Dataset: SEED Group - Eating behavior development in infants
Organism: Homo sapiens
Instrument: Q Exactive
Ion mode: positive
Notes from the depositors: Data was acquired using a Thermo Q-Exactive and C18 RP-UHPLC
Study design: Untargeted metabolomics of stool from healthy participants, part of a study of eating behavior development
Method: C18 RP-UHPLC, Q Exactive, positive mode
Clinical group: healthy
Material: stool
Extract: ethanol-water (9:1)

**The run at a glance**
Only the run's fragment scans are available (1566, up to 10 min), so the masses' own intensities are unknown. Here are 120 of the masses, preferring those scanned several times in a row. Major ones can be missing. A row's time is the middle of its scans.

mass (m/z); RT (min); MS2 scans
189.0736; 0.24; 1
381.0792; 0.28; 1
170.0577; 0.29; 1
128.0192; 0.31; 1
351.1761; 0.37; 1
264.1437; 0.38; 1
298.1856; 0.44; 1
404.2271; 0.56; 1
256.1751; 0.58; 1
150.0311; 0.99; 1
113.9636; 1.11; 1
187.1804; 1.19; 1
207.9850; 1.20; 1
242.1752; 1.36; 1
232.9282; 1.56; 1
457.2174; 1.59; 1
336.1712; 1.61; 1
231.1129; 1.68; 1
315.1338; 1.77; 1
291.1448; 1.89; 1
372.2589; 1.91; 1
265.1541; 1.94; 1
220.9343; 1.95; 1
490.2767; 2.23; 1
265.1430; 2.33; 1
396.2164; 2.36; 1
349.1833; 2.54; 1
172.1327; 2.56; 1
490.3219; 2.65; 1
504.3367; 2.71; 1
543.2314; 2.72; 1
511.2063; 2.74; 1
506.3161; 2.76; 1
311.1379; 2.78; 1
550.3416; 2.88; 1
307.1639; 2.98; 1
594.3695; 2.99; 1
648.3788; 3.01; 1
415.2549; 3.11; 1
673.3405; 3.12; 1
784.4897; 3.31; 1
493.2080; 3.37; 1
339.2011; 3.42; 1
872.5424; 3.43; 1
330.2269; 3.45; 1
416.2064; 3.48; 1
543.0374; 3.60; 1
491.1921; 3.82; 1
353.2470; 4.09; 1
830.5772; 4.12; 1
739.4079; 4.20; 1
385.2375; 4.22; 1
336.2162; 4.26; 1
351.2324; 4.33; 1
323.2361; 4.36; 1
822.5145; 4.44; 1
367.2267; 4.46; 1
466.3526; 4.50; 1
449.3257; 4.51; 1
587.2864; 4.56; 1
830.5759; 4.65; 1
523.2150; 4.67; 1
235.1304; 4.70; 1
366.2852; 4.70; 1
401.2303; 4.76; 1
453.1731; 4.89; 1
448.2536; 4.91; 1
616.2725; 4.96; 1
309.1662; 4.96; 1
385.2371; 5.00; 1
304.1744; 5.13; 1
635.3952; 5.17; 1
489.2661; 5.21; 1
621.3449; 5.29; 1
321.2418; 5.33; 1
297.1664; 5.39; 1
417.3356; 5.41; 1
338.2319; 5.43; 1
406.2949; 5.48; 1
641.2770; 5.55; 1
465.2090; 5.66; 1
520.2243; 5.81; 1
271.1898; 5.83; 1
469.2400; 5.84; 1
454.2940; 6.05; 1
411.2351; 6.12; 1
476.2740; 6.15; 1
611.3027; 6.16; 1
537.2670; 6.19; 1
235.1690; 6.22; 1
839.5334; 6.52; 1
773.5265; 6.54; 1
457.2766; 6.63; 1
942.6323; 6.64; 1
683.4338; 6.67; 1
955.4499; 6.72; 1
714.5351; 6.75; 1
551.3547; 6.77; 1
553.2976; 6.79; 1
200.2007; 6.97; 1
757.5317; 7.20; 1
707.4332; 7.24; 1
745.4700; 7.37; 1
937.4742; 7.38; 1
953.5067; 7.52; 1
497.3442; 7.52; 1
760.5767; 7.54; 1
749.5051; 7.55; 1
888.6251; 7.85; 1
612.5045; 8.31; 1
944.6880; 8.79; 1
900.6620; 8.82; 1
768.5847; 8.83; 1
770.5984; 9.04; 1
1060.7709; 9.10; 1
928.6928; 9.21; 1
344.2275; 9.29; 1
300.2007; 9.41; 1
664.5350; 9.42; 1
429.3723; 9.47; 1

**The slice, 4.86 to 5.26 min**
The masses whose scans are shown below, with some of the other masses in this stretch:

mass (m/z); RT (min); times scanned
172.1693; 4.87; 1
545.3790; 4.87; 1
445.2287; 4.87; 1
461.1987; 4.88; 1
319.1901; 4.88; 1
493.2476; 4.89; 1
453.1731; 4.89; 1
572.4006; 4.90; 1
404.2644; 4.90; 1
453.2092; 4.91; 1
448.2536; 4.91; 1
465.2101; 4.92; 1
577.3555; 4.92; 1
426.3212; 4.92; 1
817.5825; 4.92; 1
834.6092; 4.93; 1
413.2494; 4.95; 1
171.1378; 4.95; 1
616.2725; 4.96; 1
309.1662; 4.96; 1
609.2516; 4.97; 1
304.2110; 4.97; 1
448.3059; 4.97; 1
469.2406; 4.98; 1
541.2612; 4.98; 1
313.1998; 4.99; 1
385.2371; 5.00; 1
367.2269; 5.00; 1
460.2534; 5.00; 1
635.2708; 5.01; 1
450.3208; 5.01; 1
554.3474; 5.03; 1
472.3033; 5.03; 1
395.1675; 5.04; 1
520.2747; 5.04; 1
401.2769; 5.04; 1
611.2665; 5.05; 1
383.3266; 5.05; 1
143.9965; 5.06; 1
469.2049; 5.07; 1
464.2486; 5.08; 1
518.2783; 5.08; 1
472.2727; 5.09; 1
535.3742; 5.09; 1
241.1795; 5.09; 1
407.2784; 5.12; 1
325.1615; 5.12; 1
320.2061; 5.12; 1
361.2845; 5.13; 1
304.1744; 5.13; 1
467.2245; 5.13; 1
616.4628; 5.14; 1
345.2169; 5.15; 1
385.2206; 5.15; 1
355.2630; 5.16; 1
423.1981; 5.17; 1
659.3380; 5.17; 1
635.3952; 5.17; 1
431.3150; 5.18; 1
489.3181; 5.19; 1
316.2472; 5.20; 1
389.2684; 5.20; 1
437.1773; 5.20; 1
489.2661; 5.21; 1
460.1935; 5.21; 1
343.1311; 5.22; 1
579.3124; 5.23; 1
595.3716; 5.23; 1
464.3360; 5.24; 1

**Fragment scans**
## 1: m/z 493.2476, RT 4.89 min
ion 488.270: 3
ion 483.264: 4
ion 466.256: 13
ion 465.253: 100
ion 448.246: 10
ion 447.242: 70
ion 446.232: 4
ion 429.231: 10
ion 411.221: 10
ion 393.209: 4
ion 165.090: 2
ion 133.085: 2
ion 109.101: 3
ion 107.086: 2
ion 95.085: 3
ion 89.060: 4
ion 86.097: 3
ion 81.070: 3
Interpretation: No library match. No confident formula. Precursor loses CO to 465.253, CH2O2 to 447.242, CH2O2 + H2O to 429.231.

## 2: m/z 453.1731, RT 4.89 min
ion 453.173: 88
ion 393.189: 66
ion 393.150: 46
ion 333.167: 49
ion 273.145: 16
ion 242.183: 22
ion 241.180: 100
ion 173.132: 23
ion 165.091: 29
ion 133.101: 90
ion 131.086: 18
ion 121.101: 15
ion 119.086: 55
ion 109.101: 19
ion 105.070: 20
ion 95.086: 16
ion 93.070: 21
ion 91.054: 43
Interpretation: Ion C20H30NaO10+, likely [M+Na]+ of C20H30O10; structure open. Estimated probability 0.83.
Chance of each structure for C20H30O10 [M+Na]+: CC(=O)OC(C)CC(CC(CC1CC(OC(C)=O)CC(=O)O1)OC(C)=O)OC(C)=O: 0.22 | CC(=O)OCC1C(COC(C)=O)C(COC(C)=O)C(COC(C)=O)C1COC(C)=O: 0.04 | other: 0.74

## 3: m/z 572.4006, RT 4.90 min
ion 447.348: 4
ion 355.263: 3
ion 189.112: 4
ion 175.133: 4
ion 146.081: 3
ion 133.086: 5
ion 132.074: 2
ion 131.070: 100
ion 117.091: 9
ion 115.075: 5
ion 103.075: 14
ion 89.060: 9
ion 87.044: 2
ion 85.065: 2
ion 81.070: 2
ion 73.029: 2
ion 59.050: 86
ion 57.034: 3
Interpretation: Peaks explained: 131.070 C6H11O3+, 117.091 C6H13O2+, 115.075 C6H11O2+, 103.075 C5H11O2+, 89.060 C4H9O2+, 59.050 C3H7O+. Ion C27H58NO11+, likely [M+NH4]+ of C27H54O11; structure open. Estimated probability 0.97.
Chance of each structure for C27H54O11 [M+NH4]+: CC(O)COC(C)COC(C)COC(C)COC(C)COC(C)COC(C)COC(C)COC(C)C(=O)O (in silico): 0.10 | CC(O)COC(C)COC(C)COC(C)C(=O)OC(C)COC(C)COC(C)COC(C)COC(C)CO: 0.08 | CC(O)COC(C)COC(C)COC(C)COC(C)COC(C)COC(C)COC(C)COCCC(=O)O: 0.07 | other: 0.75

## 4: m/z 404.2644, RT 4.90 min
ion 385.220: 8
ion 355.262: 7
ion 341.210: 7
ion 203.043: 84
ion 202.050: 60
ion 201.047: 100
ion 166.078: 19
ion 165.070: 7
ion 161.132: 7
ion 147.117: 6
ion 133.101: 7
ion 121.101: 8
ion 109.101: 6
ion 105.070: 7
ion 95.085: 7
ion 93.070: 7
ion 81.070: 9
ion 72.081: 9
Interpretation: Ion formula probably C20H38NO7+. A better scan would help confirm this.

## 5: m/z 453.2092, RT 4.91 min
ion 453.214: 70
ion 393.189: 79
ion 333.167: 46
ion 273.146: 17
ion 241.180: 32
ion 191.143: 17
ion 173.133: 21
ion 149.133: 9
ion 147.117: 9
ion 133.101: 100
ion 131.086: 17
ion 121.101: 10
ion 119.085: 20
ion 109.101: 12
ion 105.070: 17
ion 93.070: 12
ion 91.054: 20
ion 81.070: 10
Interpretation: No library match. Formula candidates: C21H34NaO9+, score 0.29. Precursor loses C2H4O2 to 393.189, C6H12O6 to 273.146. By mass alone: 173.133 C13H17+, 131.086 C10H11+, 119.085 C9H11+, 105.070 C8H9+, 91.054 C7H7+.

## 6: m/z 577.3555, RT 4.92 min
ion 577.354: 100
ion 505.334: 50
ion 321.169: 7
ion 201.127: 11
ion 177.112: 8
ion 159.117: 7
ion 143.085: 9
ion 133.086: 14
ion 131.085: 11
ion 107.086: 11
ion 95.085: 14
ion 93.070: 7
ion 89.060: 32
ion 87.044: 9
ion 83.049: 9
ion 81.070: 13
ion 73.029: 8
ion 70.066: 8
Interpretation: Comes out with scan 3, and together they fit one molecule, C27H54O11, as [M+NH4]+ there and [M+Na]+ here. Going by this scan only: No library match. No confident formula. By mass alone: 131.085 C10H11+, 107.086 C8H11+, 95.085 C7H11+, 89.060 C4H9O2+, 81.070 C6H9+.

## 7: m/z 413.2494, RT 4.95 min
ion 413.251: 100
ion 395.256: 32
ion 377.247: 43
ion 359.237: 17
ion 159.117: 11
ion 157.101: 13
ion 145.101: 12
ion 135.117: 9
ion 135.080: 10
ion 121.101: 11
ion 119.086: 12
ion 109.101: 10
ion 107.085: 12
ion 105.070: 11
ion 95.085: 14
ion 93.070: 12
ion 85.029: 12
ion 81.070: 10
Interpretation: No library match. No confident formula. By mass alone: 157.101 C12H13+, 107.085 C8H11+, 95.085 C7H11+, 93.070 C7H9+, 85.029 C4H5O2+.

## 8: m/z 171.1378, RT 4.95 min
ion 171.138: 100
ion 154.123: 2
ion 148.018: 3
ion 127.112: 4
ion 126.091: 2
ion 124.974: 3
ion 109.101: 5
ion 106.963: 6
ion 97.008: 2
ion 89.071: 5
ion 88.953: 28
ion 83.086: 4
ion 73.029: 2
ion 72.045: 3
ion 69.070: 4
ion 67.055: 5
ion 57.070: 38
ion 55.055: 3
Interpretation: Ion formula C10H19O2+; adduct and structure open. Possibly formed in the source. Estimated probability 0.93.

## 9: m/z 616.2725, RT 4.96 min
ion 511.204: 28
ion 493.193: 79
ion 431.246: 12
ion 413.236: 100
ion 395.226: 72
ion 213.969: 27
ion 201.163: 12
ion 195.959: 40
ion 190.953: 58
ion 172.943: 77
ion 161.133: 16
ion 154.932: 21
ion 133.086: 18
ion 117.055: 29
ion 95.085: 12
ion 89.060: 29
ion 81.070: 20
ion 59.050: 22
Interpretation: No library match. No confident formula. By mass alone: 161.133 C12H17+, 117.055 C5H9O3+, 89.060 C4H9O2+, 81.070 C6H9+, 59.050 C3H7O+.

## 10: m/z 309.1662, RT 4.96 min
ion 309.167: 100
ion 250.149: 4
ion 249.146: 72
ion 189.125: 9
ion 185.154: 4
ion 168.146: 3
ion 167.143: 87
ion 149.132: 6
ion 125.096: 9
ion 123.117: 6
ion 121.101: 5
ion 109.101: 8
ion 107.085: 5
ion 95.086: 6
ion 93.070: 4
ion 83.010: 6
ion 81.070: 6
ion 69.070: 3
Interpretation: Ion C15H26NaO5+, likely [M+Na]+ of C15H26O5; structure open. This ion alone may not settle the call. Estimated probability 0.73.

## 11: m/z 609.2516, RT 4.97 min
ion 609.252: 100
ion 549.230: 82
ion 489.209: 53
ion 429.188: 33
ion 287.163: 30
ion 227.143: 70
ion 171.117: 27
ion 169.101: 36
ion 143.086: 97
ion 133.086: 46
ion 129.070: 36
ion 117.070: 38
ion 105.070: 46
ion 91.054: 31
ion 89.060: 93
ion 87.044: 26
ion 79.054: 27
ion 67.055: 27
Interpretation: Assigned product ions: 549.230 C26H38NaO11+, 489.209 C24H34NaO9+, 227.143 C16H19O+, 143.086 C11H11+, 105.070 C8H9+, 89.060 C4H9O2+. Ion C28H42NaO13+, likely [M+Na]+ of C28H42O13; structure open. Estimated probability 0.83.

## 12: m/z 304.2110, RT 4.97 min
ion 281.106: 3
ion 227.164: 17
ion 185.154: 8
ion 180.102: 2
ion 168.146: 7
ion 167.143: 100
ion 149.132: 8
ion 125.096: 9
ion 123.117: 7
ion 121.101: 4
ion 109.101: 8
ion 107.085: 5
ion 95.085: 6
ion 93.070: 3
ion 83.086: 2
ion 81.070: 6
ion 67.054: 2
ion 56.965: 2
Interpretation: Elutes with scan 10, and together they fit one molecule, C15H26O5, as [M+Na]+ there and [M+NH4]+ here. So this ion is probably C15H30NO5+.

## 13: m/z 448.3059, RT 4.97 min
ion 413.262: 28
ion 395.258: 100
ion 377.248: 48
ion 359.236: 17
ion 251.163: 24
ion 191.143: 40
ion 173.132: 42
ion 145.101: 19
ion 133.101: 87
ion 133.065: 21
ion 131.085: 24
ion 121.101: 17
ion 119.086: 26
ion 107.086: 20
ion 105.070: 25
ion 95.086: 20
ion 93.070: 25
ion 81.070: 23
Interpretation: Assigned ions: 395.258 C26H35O3+, 377.248 C26H33O2+. Ion C26H42NO5+, likely [M+NH4]+ of C26H38O5; structure open. Estimated probability 0.85.

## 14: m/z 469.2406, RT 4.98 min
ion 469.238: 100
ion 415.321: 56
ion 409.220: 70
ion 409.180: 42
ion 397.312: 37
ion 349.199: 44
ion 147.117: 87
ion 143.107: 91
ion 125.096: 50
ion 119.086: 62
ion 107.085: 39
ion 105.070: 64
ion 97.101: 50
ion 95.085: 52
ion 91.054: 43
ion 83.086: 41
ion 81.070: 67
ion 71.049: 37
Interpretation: Ion formula probably C22H38NaO9+. This ion alone may not settle the call. Estimated probability 0.72.

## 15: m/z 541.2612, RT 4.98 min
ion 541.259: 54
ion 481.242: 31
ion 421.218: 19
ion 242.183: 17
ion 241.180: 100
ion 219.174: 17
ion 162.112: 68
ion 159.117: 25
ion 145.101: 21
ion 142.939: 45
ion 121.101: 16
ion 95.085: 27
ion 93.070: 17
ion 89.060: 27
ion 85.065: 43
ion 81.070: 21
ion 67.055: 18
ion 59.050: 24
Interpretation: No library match. No confident formula. Precursor loses C2H4O2 to 481.242. By mass alone: 162.112 C7H16NO3+, 159.117 C12H15+, 95.085 C7H11+, 89.060 C4H9O2+, 85.065 C5H9O+.

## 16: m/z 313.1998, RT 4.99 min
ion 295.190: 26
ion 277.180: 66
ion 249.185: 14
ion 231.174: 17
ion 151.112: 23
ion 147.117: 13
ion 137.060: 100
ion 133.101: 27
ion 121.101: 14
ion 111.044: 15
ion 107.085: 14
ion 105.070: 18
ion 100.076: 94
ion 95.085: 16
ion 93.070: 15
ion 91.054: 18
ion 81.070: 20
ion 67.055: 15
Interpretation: Ion C17H29O5+, likely [M+H]+ of C17H28O5; structure open. Estimated probability 0.88.
Chance of each structure for C17H28O5 [M+H]+: 11-(2-hydroxy-3,4-dimethyl-5-oxofuran-2-yl)undecanoic acid, CC1=C(C)C(O)(CCCCCCCCCCC(=O)O)OC1=O: 0.46 | other: 0.54

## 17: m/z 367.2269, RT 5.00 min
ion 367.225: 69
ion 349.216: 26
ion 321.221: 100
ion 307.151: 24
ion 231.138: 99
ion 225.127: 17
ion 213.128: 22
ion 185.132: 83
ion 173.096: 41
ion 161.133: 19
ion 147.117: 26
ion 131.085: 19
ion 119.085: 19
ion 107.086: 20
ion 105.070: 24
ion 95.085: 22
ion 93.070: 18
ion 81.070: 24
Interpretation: Ion formula probably C24H31O3+. Estimated probability 0.81.

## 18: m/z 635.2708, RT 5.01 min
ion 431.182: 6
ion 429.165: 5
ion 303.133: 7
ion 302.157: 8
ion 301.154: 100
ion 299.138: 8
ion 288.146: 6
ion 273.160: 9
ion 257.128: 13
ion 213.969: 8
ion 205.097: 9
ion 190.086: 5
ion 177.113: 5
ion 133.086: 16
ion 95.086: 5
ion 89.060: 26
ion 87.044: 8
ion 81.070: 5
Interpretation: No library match. No confident formula. By mass alone: 95.086 C7H11+, 89.060 C4H9O2+, 87.044 C4H7O2+.

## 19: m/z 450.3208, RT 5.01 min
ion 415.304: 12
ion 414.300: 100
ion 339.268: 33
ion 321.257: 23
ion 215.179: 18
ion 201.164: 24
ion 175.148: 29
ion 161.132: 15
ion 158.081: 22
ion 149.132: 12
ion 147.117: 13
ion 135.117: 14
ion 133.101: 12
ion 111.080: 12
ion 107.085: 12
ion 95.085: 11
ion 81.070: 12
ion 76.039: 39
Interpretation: Putatively Glycoursodeoxycholic acid (C26H43NO5, [M+H]+): CC(CCC(=O)NCC(=O)O)C1CCC2C3C(O)CC4CC(O)CCC4(C)C3CCC12C Alternative with the same formula: glycodeoxycholic acid (CC(CCC(=O)NCC(=O)O)C1CCC2C3CCC4CC(O)CCC4(C)C3CC(O)C12C). Class: Lipids and lipid-like molecules > Steroids and steroid derivatives.

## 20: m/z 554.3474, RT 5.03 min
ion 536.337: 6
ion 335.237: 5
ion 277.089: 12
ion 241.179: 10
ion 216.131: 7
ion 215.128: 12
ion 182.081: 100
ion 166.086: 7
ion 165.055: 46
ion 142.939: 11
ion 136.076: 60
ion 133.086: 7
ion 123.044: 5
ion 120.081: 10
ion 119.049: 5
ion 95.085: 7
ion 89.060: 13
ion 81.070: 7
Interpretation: Ion formula C33H48NO6+; adduct and structure open. Estimated probability 1.00. Class: Steroids and steroid derivatives.

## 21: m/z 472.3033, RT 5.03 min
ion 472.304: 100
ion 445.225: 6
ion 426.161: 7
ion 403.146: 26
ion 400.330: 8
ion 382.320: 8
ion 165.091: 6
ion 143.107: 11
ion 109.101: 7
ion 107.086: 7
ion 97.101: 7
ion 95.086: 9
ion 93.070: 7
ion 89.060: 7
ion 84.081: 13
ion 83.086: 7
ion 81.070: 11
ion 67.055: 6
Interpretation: Comes out with scan 19, and the two masses fit one molecule, C26H43NO5, as [M+H]+ there and [M+Na]+ here. So this ion is probably C26H43NNaO5+.

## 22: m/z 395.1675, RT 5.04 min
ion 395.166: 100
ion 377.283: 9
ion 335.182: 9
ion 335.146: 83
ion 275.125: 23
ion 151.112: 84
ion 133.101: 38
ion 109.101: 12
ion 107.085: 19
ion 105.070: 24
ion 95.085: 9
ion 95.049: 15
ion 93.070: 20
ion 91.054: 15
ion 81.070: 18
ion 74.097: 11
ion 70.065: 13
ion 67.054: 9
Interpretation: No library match. No confident formula. Precursor loses C2H4O2 to 335.146. By mass alone: 151.112 C10H15O+, 107.085 C8H11+, 105.070 C8H9+, 93.070 C7H9+, 81.070 C6H9+.

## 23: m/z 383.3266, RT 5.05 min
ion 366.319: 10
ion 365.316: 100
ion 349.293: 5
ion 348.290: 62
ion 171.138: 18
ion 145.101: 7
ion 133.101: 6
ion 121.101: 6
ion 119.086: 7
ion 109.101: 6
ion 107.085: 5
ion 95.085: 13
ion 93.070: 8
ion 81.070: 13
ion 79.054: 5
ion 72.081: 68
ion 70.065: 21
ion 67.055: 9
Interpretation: Fragment formulas: 365.316 C22H41N2O2+, 348.290 C22H38NO2+, 72.081 C4H10N+. Ion C22H43N2O3+, likely [M+H]+ of C22H42N2O3; structure open. Estimated probability 0.97.

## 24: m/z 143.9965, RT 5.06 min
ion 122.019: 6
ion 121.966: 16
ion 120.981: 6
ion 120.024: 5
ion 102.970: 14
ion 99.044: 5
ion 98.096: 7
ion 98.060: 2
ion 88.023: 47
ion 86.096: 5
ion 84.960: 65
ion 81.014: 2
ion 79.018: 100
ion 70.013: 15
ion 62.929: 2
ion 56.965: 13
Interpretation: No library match. No confident formula. By mass alone: 79.018 C5H3O+.

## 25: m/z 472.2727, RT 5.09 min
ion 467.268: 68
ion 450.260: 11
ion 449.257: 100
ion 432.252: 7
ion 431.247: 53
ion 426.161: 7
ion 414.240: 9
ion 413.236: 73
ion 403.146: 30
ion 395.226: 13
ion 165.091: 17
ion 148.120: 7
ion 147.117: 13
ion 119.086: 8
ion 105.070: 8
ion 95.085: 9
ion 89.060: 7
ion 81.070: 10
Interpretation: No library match. No confident formula. By mass alone: 147.117 C11H15+, 119.086 C9H11+, 105.070 C8H9+, 95.085 C7H11+, 81.070 C6H9+.

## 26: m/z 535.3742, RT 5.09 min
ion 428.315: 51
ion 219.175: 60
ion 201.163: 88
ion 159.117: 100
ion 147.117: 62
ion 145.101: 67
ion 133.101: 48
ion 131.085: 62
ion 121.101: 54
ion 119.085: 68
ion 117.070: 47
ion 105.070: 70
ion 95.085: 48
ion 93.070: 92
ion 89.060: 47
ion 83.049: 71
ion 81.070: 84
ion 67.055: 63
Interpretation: Ion formula probably C30H51N2O6+. Estimated probability 0.84.

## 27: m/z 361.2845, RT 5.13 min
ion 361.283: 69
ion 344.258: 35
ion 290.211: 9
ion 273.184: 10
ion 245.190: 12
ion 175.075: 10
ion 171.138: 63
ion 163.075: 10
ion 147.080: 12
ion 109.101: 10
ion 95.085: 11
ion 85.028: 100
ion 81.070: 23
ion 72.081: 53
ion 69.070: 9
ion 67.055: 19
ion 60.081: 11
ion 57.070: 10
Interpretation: Ion formula C22H37N2O2+; adduct and structure open. Estimated probability 0.92.

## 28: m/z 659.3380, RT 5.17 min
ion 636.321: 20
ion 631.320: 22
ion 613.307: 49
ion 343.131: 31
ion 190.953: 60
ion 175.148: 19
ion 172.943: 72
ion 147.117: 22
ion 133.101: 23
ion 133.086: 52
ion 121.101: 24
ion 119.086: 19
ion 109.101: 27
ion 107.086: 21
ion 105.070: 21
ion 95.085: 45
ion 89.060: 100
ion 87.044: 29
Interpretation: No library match. No confident formula. By mass alone: 121.101 C9H13+, 109.101 C8H13+, 95.085 C7H11+, 89.060 C4H9O2+, 87.044 C4H7O2+.

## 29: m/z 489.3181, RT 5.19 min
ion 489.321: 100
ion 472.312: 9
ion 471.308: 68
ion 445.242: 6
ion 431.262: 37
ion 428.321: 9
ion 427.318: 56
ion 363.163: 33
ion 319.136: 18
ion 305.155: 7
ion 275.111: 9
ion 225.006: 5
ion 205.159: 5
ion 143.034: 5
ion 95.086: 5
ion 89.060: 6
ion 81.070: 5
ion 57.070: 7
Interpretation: Ion C27H46NaO6+, likely [M+Na]+ of C27H46O6; structure open. Estimated probability 0.95. Class: Steroids and steroid derivatives.

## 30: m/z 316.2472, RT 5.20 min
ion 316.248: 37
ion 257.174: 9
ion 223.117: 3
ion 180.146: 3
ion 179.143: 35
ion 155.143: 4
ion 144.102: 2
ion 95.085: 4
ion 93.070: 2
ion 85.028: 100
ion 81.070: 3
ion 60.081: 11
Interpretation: acylcarnitine; CAR 10:0; C17H33NO4; [M+H]+.

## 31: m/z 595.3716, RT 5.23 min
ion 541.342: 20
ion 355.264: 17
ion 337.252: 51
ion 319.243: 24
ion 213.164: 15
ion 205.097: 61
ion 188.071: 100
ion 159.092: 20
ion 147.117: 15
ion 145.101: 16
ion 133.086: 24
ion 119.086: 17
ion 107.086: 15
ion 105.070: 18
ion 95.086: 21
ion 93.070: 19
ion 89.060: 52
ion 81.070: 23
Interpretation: Ion formula probably C35H51N2O6+. A better scan would help confirm this. Estimated probability 0.74.

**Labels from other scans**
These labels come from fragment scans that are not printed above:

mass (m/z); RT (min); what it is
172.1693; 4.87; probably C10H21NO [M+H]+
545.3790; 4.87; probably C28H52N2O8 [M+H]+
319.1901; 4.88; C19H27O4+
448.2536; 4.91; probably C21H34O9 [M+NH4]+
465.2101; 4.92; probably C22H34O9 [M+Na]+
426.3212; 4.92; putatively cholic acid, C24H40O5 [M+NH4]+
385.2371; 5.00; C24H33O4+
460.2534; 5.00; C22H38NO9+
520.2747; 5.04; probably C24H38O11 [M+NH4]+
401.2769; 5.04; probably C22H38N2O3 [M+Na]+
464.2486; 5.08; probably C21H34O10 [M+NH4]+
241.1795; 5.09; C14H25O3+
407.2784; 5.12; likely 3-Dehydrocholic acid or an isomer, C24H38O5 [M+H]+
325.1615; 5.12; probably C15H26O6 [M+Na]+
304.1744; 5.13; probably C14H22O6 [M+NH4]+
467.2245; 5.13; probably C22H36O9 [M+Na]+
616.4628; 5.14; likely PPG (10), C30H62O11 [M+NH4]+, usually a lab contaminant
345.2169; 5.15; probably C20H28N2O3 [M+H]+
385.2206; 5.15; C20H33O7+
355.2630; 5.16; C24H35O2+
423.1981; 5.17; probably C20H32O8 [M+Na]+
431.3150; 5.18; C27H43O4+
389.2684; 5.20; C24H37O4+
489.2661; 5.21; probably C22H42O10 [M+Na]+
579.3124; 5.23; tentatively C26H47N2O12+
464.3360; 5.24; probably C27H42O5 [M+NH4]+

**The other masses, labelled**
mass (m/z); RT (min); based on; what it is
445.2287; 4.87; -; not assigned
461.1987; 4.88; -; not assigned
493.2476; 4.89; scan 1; not assigned
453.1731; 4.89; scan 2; probably C20H30O10 [M+Na]+
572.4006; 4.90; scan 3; probably C27H54O11 [M+NH4]+
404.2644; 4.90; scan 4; tentatively C20H38NO7+
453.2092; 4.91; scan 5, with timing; probably [M+Na]+ of the molecule that gives 448.2536 (C21H34O9)
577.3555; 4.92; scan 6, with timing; probably [M+Na]+ of the molecule that gives 572.4006 (C27H54O11)
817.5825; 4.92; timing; probably [2M+H]+ of the molecule that gives 426.3212 (putatively cholic acid)
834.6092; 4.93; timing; probably [2M+NH4]+ of the molecule that gives 426.3212 (putatively cholic acid)
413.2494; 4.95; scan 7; not assigned
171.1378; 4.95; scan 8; C10H19O2+
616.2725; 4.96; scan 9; not assigned
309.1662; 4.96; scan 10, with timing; probably [M+Na]+ of the molecule that gives 304.2110 (C15H26O5)
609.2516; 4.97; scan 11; probably C28H42O13 [M+Na]+
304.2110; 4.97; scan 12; probably C15H26O5 [M+NH4]+
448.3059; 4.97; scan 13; probably C26H38O5 [M+NH4]+
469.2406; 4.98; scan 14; tentatively C22H38NaO9+
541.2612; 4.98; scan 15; not assigned
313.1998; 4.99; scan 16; probably C17H28O5 [M+H]+
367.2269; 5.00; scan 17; tentatively C24H31O3+
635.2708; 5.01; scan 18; not assigned
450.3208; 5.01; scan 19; putatively Glycoursodeoxycholic acid or an isomer, C26H43NO5 [M+H]+
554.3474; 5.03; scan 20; C33H48NO6+
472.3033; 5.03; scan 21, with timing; probably [M+Na]+ of the molecule that gives 450.3208 (putatively Glycoursodeoxycholic acid or an isomer)
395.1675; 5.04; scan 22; not assigned
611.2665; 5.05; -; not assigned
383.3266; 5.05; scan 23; probably C22H42N2O3 [M+H]+
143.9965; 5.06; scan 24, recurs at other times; not assigned (perhaps background, or a peak's tail)
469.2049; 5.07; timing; probably [M+Na]+ of the molecule that gives 464.2486 (C21H34O10)
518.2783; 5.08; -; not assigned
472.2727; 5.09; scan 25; not assigned
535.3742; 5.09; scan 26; tentatively C30H51N2O6+
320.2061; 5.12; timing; probably [M+NH4]+ of the molecule that gives 325.1615 (C15H26O6)
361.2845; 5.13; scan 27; C22H37N2O2+
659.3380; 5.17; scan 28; not assigned
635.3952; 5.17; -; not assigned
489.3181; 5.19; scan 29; probably C27H46O6 [M+Na]+
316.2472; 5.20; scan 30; CAR 10:0, C17H33NO4 [M+H]+
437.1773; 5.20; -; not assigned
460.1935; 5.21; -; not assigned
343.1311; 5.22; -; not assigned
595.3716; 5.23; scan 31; tentatively C35H51N2O6+

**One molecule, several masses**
- At 4.90 min, 2 masses probably come from one molecule, C27H54O11: 572.4006 [M+NH4]+ and 577.3555 [M+Na]+.
- At 4.91 min, 2 masses probably come from one molecule, C21H34O9: 448.2536 [M+NH4]+ and 453.2092 [M+Na]+.
- At 4.92 min, 3 masses probably come from one molecule, putatively cholic acid (C24H40O5): 426.3212 [M+NH4]+, 817.5825 [2M+H]+ and 834.6092 [2M+NH4]+.
- At 4.97 min, 2 masses probably come from one molecule, C15H26O5: 304.2110 [M+NH4]+ and 309.1662 [M+Na]+.
- At 5.01 min, 2 masses probably come from one molecule, putatively Glycoursodeoxycholic acid or an isomer (C26H43NO5): 450.3208 [M+H]+ and 472.3033 [M+Na]+.
- At 5.08 min, 2 masses probably come from one molecule, C21H34O10: 464.2486 [M+NH4]+ and 469.2049 [M+Na]+.
- At 5.12 min, 2 masses probably come from one molecule, C15H26O6: 325.1615 [M+Na]+ and 320.2061 [M+NH4]+.